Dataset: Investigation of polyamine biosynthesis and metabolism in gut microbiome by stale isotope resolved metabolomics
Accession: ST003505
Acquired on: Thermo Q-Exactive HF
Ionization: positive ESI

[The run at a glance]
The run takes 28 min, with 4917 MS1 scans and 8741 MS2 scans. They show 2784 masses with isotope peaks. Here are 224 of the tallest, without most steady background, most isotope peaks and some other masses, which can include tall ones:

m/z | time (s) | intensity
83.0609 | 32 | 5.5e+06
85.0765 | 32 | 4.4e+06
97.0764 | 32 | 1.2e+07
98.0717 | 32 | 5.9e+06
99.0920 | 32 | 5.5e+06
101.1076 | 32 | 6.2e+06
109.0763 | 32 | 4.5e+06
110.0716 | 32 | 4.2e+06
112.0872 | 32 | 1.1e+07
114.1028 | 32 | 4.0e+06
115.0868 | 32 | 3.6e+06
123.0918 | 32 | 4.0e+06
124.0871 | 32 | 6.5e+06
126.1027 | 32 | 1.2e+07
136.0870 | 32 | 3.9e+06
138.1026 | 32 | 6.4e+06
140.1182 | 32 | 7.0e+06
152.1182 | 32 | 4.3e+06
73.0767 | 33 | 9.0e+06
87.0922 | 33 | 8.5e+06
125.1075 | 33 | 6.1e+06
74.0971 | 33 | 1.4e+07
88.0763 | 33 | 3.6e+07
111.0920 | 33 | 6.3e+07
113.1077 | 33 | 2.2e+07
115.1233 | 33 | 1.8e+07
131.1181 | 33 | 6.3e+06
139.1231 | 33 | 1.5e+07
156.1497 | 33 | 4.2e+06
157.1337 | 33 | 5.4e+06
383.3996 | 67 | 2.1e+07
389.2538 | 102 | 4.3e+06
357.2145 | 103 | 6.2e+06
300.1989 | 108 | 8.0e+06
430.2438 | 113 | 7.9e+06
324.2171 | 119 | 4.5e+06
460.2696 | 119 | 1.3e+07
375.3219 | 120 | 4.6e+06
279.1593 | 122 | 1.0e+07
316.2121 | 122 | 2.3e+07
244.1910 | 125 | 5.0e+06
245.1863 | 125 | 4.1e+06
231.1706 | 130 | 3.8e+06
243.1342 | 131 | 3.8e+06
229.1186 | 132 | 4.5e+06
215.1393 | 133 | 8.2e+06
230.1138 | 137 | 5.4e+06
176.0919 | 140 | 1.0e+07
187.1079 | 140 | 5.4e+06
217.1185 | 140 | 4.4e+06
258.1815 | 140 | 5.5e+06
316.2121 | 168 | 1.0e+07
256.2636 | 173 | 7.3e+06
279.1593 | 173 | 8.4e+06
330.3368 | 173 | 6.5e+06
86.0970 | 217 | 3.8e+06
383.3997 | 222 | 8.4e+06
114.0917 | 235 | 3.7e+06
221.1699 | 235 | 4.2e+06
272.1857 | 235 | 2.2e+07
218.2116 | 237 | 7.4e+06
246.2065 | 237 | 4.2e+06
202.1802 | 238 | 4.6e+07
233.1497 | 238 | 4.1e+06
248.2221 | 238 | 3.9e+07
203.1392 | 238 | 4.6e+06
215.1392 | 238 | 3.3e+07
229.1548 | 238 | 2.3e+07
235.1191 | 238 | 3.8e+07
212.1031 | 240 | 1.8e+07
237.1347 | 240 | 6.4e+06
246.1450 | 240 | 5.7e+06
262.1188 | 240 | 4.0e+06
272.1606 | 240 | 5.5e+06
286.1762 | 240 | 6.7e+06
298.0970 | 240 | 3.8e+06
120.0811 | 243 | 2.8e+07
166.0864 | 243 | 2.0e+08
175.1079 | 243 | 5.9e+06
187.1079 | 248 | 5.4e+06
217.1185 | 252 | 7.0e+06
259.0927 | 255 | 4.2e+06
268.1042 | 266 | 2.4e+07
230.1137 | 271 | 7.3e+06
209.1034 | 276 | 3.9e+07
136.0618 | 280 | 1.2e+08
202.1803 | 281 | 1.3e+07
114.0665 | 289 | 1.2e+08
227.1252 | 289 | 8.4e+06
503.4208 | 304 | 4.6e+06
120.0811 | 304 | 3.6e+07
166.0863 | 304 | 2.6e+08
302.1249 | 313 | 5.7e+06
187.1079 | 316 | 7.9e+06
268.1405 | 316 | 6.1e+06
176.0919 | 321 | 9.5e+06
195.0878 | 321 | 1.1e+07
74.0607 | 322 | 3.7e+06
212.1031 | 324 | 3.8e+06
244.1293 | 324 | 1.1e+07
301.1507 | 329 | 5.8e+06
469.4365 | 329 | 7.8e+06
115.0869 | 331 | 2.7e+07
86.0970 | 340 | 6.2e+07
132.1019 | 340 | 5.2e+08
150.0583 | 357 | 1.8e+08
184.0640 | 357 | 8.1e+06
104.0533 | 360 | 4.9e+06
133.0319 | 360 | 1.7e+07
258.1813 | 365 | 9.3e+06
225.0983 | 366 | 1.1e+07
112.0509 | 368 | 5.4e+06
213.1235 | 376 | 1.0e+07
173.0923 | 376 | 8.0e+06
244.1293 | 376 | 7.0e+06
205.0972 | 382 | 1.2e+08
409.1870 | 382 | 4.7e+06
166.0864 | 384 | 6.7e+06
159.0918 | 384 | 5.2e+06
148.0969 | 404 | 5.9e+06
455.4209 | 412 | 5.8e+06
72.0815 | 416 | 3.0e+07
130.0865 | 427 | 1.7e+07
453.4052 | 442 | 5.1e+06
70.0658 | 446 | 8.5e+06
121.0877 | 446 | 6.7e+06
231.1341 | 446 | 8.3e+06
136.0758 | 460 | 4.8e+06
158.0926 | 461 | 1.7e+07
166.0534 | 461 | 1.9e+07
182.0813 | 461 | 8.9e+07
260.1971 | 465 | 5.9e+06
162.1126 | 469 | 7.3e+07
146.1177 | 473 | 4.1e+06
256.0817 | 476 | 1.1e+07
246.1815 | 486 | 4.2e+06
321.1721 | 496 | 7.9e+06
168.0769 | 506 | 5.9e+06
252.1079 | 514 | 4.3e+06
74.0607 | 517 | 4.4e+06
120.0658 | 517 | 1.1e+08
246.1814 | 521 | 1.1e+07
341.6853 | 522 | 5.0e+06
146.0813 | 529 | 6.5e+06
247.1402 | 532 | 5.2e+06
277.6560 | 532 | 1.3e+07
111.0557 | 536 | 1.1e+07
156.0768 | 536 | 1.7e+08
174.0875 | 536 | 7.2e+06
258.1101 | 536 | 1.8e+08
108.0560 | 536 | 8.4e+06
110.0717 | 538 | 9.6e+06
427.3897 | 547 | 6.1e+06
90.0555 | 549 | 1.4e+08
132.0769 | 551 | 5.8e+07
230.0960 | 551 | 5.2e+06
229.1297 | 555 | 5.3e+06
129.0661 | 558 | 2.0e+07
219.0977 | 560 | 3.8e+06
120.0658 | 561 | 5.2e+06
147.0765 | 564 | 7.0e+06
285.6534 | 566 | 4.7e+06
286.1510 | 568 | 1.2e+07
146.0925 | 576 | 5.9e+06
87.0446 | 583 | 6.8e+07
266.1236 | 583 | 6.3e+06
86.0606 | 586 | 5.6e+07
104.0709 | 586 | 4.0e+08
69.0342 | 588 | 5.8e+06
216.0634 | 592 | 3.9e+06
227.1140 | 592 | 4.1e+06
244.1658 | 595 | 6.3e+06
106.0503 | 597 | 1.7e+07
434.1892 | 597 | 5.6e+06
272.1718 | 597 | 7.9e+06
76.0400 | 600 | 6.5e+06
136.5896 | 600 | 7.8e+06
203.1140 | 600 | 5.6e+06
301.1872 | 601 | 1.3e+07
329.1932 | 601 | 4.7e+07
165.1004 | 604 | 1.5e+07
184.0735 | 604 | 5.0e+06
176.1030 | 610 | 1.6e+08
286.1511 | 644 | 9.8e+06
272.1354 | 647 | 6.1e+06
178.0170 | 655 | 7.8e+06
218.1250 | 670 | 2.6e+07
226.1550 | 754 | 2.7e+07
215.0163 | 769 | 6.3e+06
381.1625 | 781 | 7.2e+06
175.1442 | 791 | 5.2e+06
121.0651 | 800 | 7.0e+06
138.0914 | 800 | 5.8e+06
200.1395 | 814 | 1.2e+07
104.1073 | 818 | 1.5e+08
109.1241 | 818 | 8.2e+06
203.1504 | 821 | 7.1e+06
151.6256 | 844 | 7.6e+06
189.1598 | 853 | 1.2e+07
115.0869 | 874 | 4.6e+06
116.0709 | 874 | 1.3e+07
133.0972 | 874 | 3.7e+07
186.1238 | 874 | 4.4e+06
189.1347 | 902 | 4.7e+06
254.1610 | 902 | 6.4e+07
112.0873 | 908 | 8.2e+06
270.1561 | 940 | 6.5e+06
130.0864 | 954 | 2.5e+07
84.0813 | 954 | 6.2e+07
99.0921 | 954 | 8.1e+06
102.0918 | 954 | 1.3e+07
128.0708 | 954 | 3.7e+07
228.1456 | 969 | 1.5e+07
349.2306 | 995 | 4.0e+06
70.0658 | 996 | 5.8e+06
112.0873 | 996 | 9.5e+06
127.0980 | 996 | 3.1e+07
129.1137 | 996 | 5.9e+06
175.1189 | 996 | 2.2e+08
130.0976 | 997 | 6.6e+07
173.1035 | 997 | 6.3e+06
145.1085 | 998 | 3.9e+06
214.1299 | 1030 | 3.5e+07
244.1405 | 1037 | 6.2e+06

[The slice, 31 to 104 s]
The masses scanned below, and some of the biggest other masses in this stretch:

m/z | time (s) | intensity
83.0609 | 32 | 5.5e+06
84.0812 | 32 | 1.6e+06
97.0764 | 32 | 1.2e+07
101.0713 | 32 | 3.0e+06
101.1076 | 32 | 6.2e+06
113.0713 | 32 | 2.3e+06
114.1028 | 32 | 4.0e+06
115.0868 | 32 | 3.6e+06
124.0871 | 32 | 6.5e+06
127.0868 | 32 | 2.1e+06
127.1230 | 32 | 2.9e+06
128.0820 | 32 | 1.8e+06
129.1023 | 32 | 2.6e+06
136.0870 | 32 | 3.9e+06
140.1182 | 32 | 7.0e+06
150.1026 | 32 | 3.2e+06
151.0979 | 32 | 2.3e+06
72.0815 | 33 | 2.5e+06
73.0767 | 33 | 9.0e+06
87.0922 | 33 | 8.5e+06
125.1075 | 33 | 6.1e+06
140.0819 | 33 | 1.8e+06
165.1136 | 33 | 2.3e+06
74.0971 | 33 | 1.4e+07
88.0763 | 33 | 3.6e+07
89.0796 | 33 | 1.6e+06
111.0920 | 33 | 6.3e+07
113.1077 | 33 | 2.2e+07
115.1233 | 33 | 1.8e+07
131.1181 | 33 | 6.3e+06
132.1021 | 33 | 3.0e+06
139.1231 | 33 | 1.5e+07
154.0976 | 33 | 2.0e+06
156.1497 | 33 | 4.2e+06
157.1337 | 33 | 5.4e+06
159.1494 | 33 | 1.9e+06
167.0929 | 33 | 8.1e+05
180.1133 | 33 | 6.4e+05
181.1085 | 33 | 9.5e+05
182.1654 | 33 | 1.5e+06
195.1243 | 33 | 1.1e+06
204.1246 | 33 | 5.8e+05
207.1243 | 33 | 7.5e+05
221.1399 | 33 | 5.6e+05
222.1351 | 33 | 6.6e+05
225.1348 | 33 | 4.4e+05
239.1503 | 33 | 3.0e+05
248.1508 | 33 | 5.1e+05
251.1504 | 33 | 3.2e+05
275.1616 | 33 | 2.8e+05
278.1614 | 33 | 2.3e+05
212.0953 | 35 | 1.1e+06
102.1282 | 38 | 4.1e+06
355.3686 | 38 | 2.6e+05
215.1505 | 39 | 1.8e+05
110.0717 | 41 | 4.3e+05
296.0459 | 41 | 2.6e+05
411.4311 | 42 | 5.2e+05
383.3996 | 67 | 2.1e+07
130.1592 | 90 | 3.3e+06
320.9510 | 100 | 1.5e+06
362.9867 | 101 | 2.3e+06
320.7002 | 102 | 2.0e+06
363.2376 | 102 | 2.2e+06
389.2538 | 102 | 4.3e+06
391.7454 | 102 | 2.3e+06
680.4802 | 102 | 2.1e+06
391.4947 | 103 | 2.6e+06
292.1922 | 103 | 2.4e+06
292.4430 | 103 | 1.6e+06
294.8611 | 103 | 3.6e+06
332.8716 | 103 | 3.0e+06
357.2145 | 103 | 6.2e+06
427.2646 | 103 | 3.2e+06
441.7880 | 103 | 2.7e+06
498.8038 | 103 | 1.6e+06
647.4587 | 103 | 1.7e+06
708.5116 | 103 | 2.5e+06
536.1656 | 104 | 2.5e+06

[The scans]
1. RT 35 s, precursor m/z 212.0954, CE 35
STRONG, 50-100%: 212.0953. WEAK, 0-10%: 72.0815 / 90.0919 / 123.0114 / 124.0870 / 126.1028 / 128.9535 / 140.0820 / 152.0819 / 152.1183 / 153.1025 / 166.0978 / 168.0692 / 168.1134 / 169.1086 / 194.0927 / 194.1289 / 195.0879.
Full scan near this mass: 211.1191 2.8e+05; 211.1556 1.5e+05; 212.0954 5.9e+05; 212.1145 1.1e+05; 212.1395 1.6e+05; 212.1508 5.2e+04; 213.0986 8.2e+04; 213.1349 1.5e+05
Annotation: Ion formula C7H18NO4S+; adduct and structure open. This scan alone may not settle the call.

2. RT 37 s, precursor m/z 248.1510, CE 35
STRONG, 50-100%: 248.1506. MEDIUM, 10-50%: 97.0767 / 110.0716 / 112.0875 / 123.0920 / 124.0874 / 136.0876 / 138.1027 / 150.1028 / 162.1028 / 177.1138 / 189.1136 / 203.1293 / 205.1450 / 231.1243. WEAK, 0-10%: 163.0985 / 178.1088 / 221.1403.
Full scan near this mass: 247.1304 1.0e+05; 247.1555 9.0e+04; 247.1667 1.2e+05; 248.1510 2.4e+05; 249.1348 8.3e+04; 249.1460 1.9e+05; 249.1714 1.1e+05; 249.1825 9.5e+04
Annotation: Precursor ion composition C12H18N5O+; no structure assigned.
Annotated peaks:
- 248.1506 = C12H18N5O+ (precursor)
- 231.1243 = C12H15N4O+ loss of NH3
- 205.1450 = C11H17N4+ loss of HNCO
- 203.1293 = C11H15N4+ loss of CH3NO
- 189.1136 = C10H13N4+ loss of C2H5NO
- 178.1088 = C8H12N5+ loss of C4H6O
- 163.0985 = C8H11N4+ loss of C4H7NO
- 162.1028 = C9H12N3+ loss of C3H6N2O
- 150.1028 = C8H12N3+ loss of C4H6N2O
- 138.1027 = C7H12N3+
- 136.0876 = C7H10N3+
- 124.0874 = C6H10N3+
- 123.0920 = C7H11N2+
- 112.0875 = C5H10N3+
- 110.0716 = C5H8N3+
- 97.0767 = C5H9N2+

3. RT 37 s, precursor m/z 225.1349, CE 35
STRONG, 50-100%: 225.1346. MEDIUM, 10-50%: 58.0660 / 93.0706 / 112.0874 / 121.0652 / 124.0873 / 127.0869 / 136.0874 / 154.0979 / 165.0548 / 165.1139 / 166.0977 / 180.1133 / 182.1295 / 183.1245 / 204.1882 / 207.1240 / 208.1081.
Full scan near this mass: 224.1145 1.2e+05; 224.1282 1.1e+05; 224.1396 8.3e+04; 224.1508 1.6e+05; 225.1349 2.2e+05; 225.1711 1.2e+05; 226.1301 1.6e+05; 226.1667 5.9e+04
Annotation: Tentative composition C10H17N4O2+. The spectrum may be mixed.
Annotated peaks:
- 225.1346 = C10H17N4O2+ (precursor)
- 208.1081 = C10H14N3O2+ loss of NH3
- 207.1240 = C10H15N4O+ loss of H2O
- 183.1245 = C8H15N4O+ loss of C2H2O
- 182.1295 = C9H16N3O+ loss of HNCO
- 180.1133 = C9H14N3O+ loss of CH3NO
- 166.0977 = C8H12N3O+ loss of C2H5NO
- 165.1139 = C8H13N4+ loss of C2H4O2
- 165.0548 = C7H7N3O2+•
- 154.0979 = C7H12N3O+ loss of C3H5NO
- 136.0874 = C7H10N3+ loss of C3H7NO2
- 127.0869 = C6H11N2O+ loss of C4H6N2O
- 124.0873 = C6H10N3+
- 121.0652 = C8H9O+
- 112.0874 = C5H10N3+
- 93.0706 = C7H9+
- 58.0660 = C3H8N+

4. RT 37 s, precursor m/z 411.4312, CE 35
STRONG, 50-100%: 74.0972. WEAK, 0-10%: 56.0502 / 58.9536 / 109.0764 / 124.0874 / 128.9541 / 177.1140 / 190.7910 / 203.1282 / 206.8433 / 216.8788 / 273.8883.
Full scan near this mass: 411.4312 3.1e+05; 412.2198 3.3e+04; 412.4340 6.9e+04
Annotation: Candidate ion formulas, none certain: C26H55N2O+, score 0.70. The first would be C26H54N2O as [M+H]+. Under C26H55N2O+: fragments: 74.0972 C4H12N+, 56.0502 C3H6N+. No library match.

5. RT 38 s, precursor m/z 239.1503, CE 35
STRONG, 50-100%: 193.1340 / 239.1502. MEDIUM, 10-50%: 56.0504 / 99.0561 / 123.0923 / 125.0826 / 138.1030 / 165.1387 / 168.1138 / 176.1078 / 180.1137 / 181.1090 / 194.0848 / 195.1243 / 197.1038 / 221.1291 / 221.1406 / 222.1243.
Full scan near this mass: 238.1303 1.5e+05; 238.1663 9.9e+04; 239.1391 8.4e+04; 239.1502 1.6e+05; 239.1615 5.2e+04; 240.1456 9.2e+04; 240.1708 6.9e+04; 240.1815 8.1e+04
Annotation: Mass differences fit H2O to 221.1406. By mass alone: 168.1138 C8H14N3O+, 138.1030 C7H12N3+, 125.0826 C5H9N4+, 123.0923 C7H11N2+, 99.0561 C4H7N2O+. No confident formula. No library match. The spectrum may be mixed.

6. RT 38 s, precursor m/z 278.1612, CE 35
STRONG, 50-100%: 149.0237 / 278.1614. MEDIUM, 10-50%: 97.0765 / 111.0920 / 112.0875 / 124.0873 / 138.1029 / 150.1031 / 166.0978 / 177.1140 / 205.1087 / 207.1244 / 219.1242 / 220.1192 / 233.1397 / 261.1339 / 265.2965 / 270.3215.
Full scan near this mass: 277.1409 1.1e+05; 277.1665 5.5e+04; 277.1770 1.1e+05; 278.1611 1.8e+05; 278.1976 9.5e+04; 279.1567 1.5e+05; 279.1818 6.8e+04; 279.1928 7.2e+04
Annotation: Tentative composition C13H20N5O2+. Another ion of the same compound would help confirm this.
Annotated peaks:
- 278.1614 = C13H20N5O2+ (precursor)
- 233.1397 = C12H17N4O+ loss of CH3NO
- 220.1192 = C10H14N5O+ loss of C3H6O
- 219.1242 = C11H15N4O+ loss of C2H5NO
- 207.1244 = C10H15N4O+ loss of C3H5NO
- 205.1087 = C10H13N4O+ loss of C3H7NO
- 166.0978 = C8H12N3O+
- 150.1031 = C8H12N3+
- 138.1029 = C7H12N3+
- 124.0873 = C6H10N3+
- 112.0875 = C5H10N3+
- 111.0920 = C6H11N2+
- 97.0765 = C5H9N2+

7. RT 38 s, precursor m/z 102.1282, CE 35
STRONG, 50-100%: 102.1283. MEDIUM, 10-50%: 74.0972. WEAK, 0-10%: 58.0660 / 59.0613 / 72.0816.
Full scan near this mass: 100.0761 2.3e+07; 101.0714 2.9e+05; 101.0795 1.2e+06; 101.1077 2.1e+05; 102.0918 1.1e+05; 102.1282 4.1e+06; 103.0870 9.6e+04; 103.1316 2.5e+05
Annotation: Tentatively Triethylamine, CCN(CC)CC (C6H15N, [M+H]+). Likely class: Organonitrogen compounds.
Annotated peaks:
- 102.1283 = C6H16N+ (precursor)
- 74.0972 = C4H12N+ loss of C2H4
- 72.0816 = C4H10N+ loss of C2H6
- 58.0660 = C3H8N+ loss of C3H8
Chance of each structure for C6H15N [M+H]+:
- Triethylamine, CCN(CC)CC: 55%
- something else: 45%

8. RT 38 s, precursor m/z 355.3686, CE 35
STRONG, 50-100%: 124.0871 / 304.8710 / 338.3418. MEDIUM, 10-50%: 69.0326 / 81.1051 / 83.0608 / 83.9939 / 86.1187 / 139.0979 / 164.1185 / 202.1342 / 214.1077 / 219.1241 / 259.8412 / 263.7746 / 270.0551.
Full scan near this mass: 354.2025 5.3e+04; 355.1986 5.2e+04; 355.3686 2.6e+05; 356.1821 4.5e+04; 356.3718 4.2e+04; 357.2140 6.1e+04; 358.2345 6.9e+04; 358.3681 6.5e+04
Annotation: Tentative composition C22H47N2O+. This scan alone may not settle the call.

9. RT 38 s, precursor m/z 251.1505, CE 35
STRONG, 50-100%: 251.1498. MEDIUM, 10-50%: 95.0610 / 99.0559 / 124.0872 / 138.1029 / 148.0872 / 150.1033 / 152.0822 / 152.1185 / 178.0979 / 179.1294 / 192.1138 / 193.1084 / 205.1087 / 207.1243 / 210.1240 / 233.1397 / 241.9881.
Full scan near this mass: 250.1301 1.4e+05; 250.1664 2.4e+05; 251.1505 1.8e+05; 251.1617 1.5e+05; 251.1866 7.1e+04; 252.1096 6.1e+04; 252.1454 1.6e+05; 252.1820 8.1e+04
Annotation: Tentative composition C12H19N4O2+. Another ion of the same compound would help confirm this. The spectrum may be mixed.
Annotated peaks:
- 251.1498 = C12H19N4O2+ (precursor)
- 233.1397 = C12H17N4O+ loss of H2O
- 210.1240 = C10H16N3O2+ loss of C2H3N
- 207.1243 = C10H15N4O+ loss of C2H4O
- 205.1087 = C10H13N4O+ loss of C2H6O
- 193.1084 = C9H13N4O+ loss of C3H6O
- 192.1138 = C10H14N3O+ loss of C2H5NO
- 179.1294 = C9H15N4+ loss of C3H4O2
- 178.0979 = C9H12N3O+ loss of C3H7NO
- 152.1185 = C8H14N3+ loss of C4H5NO2
- 152.0822 = C7H10N3O+ loss of C5H9NO
- 150.1033 = C8H12N3+
- 148.0872 = C8H10N3+
- 138.1029 = C7H12N3+
- 124.0872 = C6H10N3+
- 99.0559 = C4H7N2O+
- 95.0610 = C5H7N2+

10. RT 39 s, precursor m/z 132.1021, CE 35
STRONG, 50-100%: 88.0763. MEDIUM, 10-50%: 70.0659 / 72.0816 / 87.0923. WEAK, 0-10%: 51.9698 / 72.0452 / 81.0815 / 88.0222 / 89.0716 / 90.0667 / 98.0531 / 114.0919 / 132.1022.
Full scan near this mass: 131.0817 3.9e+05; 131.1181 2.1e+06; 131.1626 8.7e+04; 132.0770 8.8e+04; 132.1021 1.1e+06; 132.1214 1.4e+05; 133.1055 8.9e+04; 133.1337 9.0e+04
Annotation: Ion formula C6H14NO2+; adduct and structure open.
Annotated peaks:
- 132.1022 = C6H14NO2+ (precursor)
- 114.0919 = C6H12NO+ loss of H2O
- 88.0763 = C4H10NO+ loss of C2H4O
- 72.0816 = C4H10N+ loss of C2H4O2
- 70.0659 = C4H8N+ loss of C2H6O2

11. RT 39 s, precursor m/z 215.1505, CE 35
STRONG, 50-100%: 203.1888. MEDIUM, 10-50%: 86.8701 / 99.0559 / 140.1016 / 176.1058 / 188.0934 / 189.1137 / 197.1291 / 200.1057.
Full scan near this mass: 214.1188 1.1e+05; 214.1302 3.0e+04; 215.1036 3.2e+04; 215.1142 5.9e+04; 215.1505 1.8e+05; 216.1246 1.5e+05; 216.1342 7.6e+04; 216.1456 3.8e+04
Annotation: Ion formula C9H19N4O2+; adduct and structure open. Another ion of the same compound would help confirm this.

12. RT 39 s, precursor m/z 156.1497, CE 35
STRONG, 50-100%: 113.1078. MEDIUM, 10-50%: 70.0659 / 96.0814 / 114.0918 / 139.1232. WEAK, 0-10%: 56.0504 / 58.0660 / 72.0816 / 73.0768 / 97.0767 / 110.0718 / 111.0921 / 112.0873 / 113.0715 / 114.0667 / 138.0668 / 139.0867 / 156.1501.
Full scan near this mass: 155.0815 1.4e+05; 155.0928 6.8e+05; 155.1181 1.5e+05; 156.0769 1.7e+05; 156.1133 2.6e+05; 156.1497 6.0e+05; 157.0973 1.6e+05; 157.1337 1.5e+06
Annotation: C8H18N3+; most likely C8H17N3 as [M+H]+. No structure assigned.
Annotated peaks:
- 156.1501 = C8H18N3+ (precursor)
- 139.1232 = C8H15N2+ loss of NH3
- 113.1078 = C6H13N2+ loss of C2H5N
- 112.0873 = C5H10N3+ loss of C3H8
- 111.0921 = C6H11N2+ loss of C2H7N
- 96.0814 = C6H10N+ loss of C2H8N2
- 73.0768 = C3H9N2+ loss of C5H9N
- 72.0816 = C4H10N+ loss of C4H8N2
- 70.0659 = C4H8N+ loss of C4H10N2
- 56.0504 = C3H6N+

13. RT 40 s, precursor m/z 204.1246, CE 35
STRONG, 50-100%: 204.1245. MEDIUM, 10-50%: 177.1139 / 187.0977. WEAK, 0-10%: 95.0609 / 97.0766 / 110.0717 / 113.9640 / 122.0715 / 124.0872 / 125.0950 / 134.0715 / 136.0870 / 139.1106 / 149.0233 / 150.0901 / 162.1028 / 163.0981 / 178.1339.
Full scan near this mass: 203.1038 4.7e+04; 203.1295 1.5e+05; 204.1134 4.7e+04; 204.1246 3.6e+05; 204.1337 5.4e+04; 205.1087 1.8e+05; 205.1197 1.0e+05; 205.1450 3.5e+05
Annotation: Ion formula C10H14N5+; adduct and structure open.
Annotated peaks:
- 204.1245 = C10H14N5+ (precursor)
- 187.0977 = C10H11N4+ loss of NH3
- 163.0981 = C8H11N4+ loss of C2H3N
- 162.1028 = C9H12N3+ loss of CH2N2
- 150.0901 = C7H10N4+•
- 136.0870 = C7H10N3+ loss of C3H4N2
- 134.0715 = C7H8N3+ loss of C3H6N2
- 124.0872 = C6H10N3+ loss of C4H4N2
- 122.0715 = C6H8N3+ loss of C4H6N2
- 110.0717 = C5H8N3+ loss of C5H6N2
- 97.0766 = C5H9N2+
- 95.0609 = C5H7N2+

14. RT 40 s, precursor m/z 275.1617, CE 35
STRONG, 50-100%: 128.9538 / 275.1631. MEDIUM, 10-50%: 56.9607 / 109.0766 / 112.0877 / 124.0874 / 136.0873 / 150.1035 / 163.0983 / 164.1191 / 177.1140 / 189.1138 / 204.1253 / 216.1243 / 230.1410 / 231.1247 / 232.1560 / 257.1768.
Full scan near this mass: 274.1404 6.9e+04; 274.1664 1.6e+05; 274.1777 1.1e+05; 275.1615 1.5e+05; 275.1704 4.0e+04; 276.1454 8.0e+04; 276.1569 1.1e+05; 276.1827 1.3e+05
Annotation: By mass alone: 164.1191 C9H14N3+, 163.0983 C8H11N4+, 150.1035 C8H12N3+, 136.0873 C7H10N3+, 124.0874 C6H10N3+, 112.0877 C5H10N3+, 109.0766 C6H9N2+. No confident formula. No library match. The spectrum may be mixed.

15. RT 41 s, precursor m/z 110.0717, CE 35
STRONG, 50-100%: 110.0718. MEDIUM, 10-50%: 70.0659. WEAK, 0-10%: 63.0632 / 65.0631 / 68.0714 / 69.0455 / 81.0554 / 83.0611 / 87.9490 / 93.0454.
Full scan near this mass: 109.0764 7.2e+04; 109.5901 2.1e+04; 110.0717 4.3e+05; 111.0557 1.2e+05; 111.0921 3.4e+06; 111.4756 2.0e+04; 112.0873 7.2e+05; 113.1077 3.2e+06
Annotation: C5H8N3+; most likely C5H7N3 as [M+H]+. No structure assigned.
Annotated peaks:
- 110.0718 = C5H8N3+ (precursor)
- 93.0454 = C5H5N2+ loss of NH3
- 83.0611 = C4H7N2+ loss of HCN
- 70.0659 = C4H8N+ loss of CN2
- 69.0455 = C3H5N2+ loss of C2H3N
Chance of each structure:
- 1-methylpyrimidin-1-ium-4-amine, C[n+]1ccc(N)nc1 as [M+H]+: 6%
- 3-methylpyrimidin-3-ium-4-amine, C[n+]1cnccc1N as [M+H]+: 6%
- 2-methylpyrimidin-5-amine, Cc1ncc(N)cn1 as [M+H]+: 5%
- 3,5-dimethylpyrazol-4-imine, CC1=NN=C(C)C1=N as [M+H]+: 3%
- 3,4-diaminopyridine, N=c1cc[nH]cc1N as [M+H]+: 3%
- something else: 77%

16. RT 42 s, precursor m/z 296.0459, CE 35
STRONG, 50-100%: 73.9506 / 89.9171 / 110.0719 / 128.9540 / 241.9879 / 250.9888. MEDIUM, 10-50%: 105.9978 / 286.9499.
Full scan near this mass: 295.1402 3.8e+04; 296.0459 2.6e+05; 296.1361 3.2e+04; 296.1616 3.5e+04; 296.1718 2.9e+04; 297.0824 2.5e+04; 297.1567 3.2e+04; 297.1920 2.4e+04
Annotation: Likely inorganic or metal-containing ion.

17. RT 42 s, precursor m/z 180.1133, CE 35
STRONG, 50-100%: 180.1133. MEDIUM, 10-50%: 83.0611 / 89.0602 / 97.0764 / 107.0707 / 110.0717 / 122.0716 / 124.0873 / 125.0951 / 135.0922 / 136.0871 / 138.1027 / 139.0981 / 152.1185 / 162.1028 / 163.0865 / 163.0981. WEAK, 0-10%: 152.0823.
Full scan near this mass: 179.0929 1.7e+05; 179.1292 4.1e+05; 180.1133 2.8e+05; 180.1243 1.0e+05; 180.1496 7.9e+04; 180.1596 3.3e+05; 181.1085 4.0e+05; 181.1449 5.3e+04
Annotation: Tentative composition C9H14N3O+. The spectrum may be mixed.
Annotated peaks:
- 180.1133 = C9H14N3O+ (precursor)
- 163.0865 = C9H11N2O+ loss of NH3
- 162.1028 = C9H12N3+ loss of H2O
- 152.1185 = C8H14N3+ loss of CO
- 152.0823 = C7H10N3O+ loss of C2H4
- 138.1027 = C7H12N3+ loss of C2H2O
- 136.0871 = C7H10N3+ loss of C2H4O
- 135.0922 = C8H11N2+ loss of CH3NO
- 124.0873 = C6H10N3+ loss of C3H4O
- 122.0716 = C6H8N3+ loss of C3H6O
- 110.0717 = C5H8N3+ loss of C4H6O
- 97.0764 = C5H9N2+ loss of C4H5NO
- 83.0611 = C4H7N2+ loss of C5H7NO

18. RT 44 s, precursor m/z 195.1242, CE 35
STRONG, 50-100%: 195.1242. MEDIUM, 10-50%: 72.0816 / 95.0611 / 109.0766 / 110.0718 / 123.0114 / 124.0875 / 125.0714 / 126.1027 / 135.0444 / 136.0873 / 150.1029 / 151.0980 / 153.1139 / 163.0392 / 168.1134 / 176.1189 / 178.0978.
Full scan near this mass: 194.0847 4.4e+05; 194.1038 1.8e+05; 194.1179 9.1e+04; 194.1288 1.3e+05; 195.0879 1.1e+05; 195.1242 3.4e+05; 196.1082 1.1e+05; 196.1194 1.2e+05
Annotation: Tentative composition C9H15N4O+.
Annotated peaks:
- 195.1242 = C9H15N4O+ (precursor)
- 178.0978 = C9H12N3O+ loss of NH3
- 168.1134 = C8H14N3O+ loss of HCN
- 153.1139 = C7H13N4+ loss of C2H2O
- 151.0980 = C7H11N4+ loss of C2H4O
- 150.1029 = C8H12N3+ loss of CH3NO
- 136.0873 = C7H10N3+ loss of C2H5NO
- 126.1027 = C6H12N3+ loss of C3H3NO
- 125.0714 = C6H9N2O+ loss of C3H6N2
- 124.0875 = C6H10N3+ loss of C3H5NO
- 110.0718 = C5H8N3+ loss of C4H7NO
- 109.0766 = C6H9N2+ loss of C3H6N2O
- 95.0611 = C5H7N2+
- 72.0816 = C4H10N+

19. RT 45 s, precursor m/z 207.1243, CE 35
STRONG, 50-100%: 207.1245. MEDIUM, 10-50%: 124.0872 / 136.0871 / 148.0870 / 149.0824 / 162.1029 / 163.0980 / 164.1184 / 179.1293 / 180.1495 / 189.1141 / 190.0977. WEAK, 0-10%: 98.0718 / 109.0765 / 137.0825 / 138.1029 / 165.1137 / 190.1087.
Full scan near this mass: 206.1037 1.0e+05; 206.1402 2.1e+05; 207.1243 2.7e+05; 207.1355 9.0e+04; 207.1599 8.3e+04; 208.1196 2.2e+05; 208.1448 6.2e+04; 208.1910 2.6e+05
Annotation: Tentative composition C10H15N4O+. This scan alone may not settle the call. The spectrum may be mixed.
Annotated peaks:
- 207.1245 = C10H15N4O+ (precursor)
- 190.0977 = C10H12N3O+ loss of NH3
- 189.1141 = C10H13N4+ loss of H2O
- 179.1293 = C9H15N4+ loss of CO
- 165.1137 = C8H13N4+ loss of C2H2O
- 164.1184 = C9H14N3+ loss of HNCO
- 163.0980 = C8H11N4+ loss of C2H4O
- 162.1029 = C9H12N3+ loss of CH3NO
- 149.0824 = C7H9N4+ loss of C3H6O
- 148.0870 = C8H10N3+ loss of C2H5NO
- 138.1029 = C7H12N3+ loss of C3H3NO
- 137.0825 = C6H9N4+ loss of C4H6O
- 136.0871 = C7H10N3+ loss of C3H5NO
- 124.0872 = C6H10N3+ loss of C4H5NO
- 109.0765 = C6H9N2+ loss of C4H6N2O
- 98.0718 = C4H8N3+

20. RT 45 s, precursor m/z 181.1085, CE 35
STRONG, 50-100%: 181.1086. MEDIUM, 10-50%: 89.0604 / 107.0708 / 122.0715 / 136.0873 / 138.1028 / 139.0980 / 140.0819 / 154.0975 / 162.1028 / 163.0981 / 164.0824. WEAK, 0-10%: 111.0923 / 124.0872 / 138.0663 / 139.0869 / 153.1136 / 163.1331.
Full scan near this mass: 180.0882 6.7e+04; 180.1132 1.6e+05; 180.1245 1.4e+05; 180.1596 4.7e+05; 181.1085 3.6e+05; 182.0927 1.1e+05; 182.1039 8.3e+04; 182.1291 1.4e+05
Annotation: Ion formula C8H13N4O+; adduct and structure open. This scan alone may not settle the call.
Annotated peaks:
- 181.1086 = C8H13N4O+ (precursor)
- 164.0824 = C8H10N3O+ loss of NH3
- 163.0981 = C8H11N4+ loss of H2O
- 154.0975 = C7H12N3O+ loss of HCN
- 153.1136 = C7H13N4+ loss of CO
- 140.0819 = C6H10N3O+ loss of C2H3N
- 139.0980 = C6H11N4+ loss of C2H2O
- 139.0869 = C7H11N2O+ loss of CH2N2
- 138.1028 = C7H12N3+ loss of HNCO
- 138.0663 = C6H8N3O+ loss of C2H5N
- 136.0873 = C7H10N3+ loss of CH3NO
- 124.0872 = C6H10N3+ loss of C2H3NO
- 122.0715 = C6H8N3+ loss of C2H5NO
- 111.0923 = C6H11N2+ loss of C2H2N2O

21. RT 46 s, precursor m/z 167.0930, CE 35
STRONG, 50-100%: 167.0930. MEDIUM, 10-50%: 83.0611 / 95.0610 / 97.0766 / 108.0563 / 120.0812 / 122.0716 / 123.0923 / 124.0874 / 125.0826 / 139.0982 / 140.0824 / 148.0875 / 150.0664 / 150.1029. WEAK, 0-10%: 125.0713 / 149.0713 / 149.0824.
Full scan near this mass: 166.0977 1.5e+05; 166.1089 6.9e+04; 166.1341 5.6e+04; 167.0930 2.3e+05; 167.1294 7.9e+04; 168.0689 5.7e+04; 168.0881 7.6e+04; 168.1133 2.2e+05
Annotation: Tentative composition C7H11N4O+.
Annotated peaks:
- 167.0930 = C7H11N4O+ (precursor)
- 150.0664 = C7H8N3O+ loss of NH3
- 149.0824 = C7H9N4+ loss of H2O
- 140.0824 = C6H10N3O+ loss of HCN
- 139.0982 = C6H11N4+ loss of CO
- 125.0826 = C5H9N4+ loss of C2H2O
- 125.0713 = C6H9N2O+ loss of CH2N2
- 124.0874 = C6H10N3+ loss of HNCO
- 122.0716 = C6H8N3+ loss of CH3NO
- 108.0563 = C5H6N3+ loss of C2H5NO
- 97.0766 = C5H9N2+ loss of C2H2N2O
- 95.0610 = C5H7N2+ loss of C2H4N2O
- 83.0611 = C4H7N2+ loss of C3H4N2O

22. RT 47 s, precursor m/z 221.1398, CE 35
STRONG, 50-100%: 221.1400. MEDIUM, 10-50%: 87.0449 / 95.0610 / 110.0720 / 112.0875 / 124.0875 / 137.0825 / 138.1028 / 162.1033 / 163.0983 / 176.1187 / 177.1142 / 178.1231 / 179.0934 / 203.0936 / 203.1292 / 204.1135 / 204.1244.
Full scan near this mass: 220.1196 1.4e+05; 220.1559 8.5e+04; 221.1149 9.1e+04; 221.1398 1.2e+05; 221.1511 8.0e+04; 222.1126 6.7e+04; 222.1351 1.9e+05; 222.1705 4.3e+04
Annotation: Tentative composition C11H17N4O+. The spectrum may be mixed.
Annotated peaks:
- 221.1400 = C11H17N4O+ (precursor)
- 204.1135 = C11H14N3O+ loss of NH3
- 203.1292 = C11H15N4+ loss of H2O
- 179.0934 = C8H11N4O+ loss of C3H6
- 176.1187 = C10H14N3+ loss of CH3NO
- 163.0983 = C8H11N4+ loss of C3H6O
- 162.1033 = C9H12N3+ loss of C2H5NO
- 138.1028 = C7H12N3+ loss of C4H5NO
- 137.0825 = C6H9N4+ loss of C5H8O
- 124.0875 = C6H10N3+ loss of C5H7NO
- 112.0875 = C5H10N3+
- 110.0720 = C5H8N3+
- 95.0610 = C5H7N2+

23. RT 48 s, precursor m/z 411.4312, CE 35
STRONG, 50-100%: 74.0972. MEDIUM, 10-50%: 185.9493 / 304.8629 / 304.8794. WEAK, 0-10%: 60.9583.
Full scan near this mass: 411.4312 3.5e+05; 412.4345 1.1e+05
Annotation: By mass alone: 74.0972 C4H12N+. Candidate ion formulas, none certain: C26H55N2O+, score 0.46. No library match.

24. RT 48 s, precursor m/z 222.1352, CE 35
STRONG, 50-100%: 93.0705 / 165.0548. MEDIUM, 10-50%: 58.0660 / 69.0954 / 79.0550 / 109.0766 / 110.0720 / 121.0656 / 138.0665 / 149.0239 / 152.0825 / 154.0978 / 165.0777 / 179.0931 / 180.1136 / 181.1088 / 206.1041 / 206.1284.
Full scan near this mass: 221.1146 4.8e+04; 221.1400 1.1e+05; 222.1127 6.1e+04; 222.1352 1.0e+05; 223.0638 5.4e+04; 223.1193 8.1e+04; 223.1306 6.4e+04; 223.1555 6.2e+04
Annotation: Ion formula C10H16N5O+; adduct and structure open. Another ion of the same compound would help confirm this. The spectrum may be mixed.
Annotated peaks:
- 206.1041 = C9H12N5O+ loss of CH4
- 181.1088 = C8H13N4O+ loss of C2H3N
- 180.1136 = C9H14N3O+ loss of CH2N2
- 179.0931 = C8H11N4O+ loss of C2H5N
- 165.0777 = C7H9N4O+ loss of C3H7N
- 154.0978 = C7H12N3O+ loss of C3H4N2
- 152.0825 = C7H10N3O+ loss of C3H6N2
- 138.0665 = C6H8N3O+ loss of C4H8N2
- 110.0720 = C5H8N3+
- 109.0766 = C6H9N2+
- 93.0705 = C7H9+
- 79.0550 = C6H7+
- 58.0660 = C3H8N+

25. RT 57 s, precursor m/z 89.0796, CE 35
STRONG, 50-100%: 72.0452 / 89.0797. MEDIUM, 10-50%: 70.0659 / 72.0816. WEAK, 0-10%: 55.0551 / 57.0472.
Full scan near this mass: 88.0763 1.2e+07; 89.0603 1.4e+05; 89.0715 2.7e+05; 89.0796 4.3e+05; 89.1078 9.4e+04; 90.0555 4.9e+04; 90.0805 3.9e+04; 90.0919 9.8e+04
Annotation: No confident formula. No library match. The spectrum may be mixed.

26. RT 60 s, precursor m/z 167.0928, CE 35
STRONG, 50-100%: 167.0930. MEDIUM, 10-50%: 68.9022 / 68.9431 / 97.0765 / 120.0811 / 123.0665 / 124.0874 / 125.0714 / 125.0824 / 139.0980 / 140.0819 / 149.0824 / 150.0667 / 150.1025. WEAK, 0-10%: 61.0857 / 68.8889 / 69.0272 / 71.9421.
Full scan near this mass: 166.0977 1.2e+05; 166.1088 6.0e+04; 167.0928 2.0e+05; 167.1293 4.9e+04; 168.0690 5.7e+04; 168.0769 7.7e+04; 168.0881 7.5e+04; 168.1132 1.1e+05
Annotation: Ion formula C7H11N4O+; adduct and structure open.
Annotated peaks:
- 167.0930 = C7H11N4O+ (precursor)
- 150.0667 = C7H8N3O+ loss of NH3
- 149.0824 = C7H9N4+ loss of H2O
- 140.0819 = C6H10N3O+ loss of HCN
- 139.0980 = C6H11N4+ loss of CO
- 125.0824 = C5H9N4+ loss of C2H2O
- 125.0714 = C6H9N2O+ loss of CH2N2
- 124.0874 = C6H10N3+ loss of HNCO
- 123.0665 = C5H7N4+ loss of C2H4O
- 97.0765 = C5H9N2+ loss of C2H2N2O

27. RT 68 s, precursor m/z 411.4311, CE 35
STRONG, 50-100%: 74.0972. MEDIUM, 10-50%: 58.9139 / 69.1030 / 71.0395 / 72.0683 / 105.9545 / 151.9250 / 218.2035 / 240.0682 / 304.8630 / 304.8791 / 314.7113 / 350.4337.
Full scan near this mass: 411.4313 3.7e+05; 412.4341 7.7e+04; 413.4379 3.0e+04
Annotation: By mass alone: 74.0972 C4H12N+. Candidate ion formulas, none certain: C26H55N2O+, score 0.15. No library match.

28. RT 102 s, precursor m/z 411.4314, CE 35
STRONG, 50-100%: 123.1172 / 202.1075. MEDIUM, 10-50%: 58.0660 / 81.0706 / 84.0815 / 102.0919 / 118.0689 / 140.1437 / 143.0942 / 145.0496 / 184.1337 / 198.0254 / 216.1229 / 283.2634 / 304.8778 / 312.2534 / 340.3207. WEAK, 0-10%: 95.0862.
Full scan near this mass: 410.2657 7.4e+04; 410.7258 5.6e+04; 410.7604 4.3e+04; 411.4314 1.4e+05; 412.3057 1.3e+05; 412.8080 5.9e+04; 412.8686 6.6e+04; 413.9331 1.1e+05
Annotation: By mass alone: 140.1437 C9H18N+, 123.1172 C9H15+, 102.0919 C5H12NO+, 95.0862 C7H11+, 84.0815 C5H10N+, 81.0706 C6H9+. Commonly read as 84.0815 (lysine or pipecolate immonium), though other structures fit. No confident formula. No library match.

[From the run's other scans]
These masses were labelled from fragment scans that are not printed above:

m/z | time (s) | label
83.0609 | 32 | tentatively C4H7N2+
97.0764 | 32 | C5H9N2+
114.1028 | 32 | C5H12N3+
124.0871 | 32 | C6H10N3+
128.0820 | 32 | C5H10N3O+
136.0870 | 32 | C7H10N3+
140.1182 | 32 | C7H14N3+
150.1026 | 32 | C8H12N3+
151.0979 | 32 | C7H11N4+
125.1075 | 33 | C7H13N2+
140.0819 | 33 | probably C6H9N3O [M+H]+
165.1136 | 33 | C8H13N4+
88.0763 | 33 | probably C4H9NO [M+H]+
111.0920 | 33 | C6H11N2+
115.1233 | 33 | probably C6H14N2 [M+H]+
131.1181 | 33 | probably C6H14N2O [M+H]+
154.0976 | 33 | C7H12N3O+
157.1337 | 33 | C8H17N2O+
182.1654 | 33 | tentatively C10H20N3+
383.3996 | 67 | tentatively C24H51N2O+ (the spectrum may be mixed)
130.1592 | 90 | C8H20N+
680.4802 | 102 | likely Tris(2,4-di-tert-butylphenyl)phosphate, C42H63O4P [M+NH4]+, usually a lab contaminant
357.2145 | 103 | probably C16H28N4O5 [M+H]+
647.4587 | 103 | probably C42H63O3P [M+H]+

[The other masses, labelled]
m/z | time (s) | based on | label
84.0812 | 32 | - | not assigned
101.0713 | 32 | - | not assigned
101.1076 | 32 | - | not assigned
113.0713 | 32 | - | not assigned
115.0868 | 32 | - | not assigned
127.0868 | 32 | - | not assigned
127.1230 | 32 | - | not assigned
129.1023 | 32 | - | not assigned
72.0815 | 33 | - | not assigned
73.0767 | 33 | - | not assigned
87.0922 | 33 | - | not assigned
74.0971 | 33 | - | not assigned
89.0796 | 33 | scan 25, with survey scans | probably an isotope peak of 88.0763
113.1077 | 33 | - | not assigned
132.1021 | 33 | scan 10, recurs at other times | C6H14NO2+ (perhaps background, or a peak's tail)
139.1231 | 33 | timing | probably [M+H-NH3]+ of the molecule that gives 156.1497 (C8H17N3)
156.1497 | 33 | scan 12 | probably C8H17N3 [M+H]+
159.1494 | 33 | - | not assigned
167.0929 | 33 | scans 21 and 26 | tentatively C7H11N4O+
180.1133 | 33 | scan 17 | tentatively C9H14N3O+ (the spectrum may be mixed)
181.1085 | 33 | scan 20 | probably C8H13N4O+
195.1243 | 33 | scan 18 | tentatively C9H15N4O+
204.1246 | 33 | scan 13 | C10H14N5+
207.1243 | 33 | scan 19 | tentatively C10H15N4O+ (the spectrum may be mixed)
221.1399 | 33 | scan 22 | tentatively C11H17N4O+ (the spectrum may be mixed)
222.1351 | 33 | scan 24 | probably C10H16N5O+ (the spectrum may be mixed)
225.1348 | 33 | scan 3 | tentatively C10H17N4O2+ (the spectrum may be mixed)
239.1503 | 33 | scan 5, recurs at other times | not assigned (perhaps background, or a peak's tail)
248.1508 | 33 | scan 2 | C12H18N5O+
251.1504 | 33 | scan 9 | tentatively C12H19N4O2+ (the spectrum may be mixed)
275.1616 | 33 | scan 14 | not assigned
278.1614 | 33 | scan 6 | tentatively C13H20N5O2+
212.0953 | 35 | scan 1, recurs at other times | probably C7H18NO4S+ (perhaps background, or a peak's tail)
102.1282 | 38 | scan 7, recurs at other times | tentatively Triethylamine, C6H15N [M+H]+, usually a lab contaminant (perhaps background, or a peak's tail)
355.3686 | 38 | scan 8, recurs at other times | tentatively C22H47N2O+ (perhaps background, or a peak's tail)
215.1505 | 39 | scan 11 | probably C9H19N4O2+
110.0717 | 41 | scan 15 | probably C5H7N3 [M+H]+
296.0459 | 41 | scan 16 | probably an inorganic or metal-containing ion
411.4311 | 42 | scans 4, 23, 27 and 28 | not assigned
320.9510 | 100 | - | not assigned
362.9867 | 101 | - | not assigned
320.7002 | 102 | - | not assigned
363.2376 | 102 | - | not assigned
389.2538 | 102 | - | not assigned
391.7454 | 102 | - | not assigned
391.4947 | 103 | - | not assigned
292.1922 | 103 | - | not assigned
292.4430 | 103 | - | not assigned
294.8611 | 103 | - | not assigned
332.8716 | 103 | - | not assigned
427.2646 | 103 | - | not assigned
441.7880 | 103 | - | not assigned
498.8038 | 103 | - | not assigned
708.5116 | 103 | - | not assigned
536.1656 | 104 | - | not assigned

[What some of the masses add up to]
- At 33 s, 2 masses probably come from one molecule, C8H17N3: 156.1497 [M+H]+ and 139.1231 [M+H-NH3]+.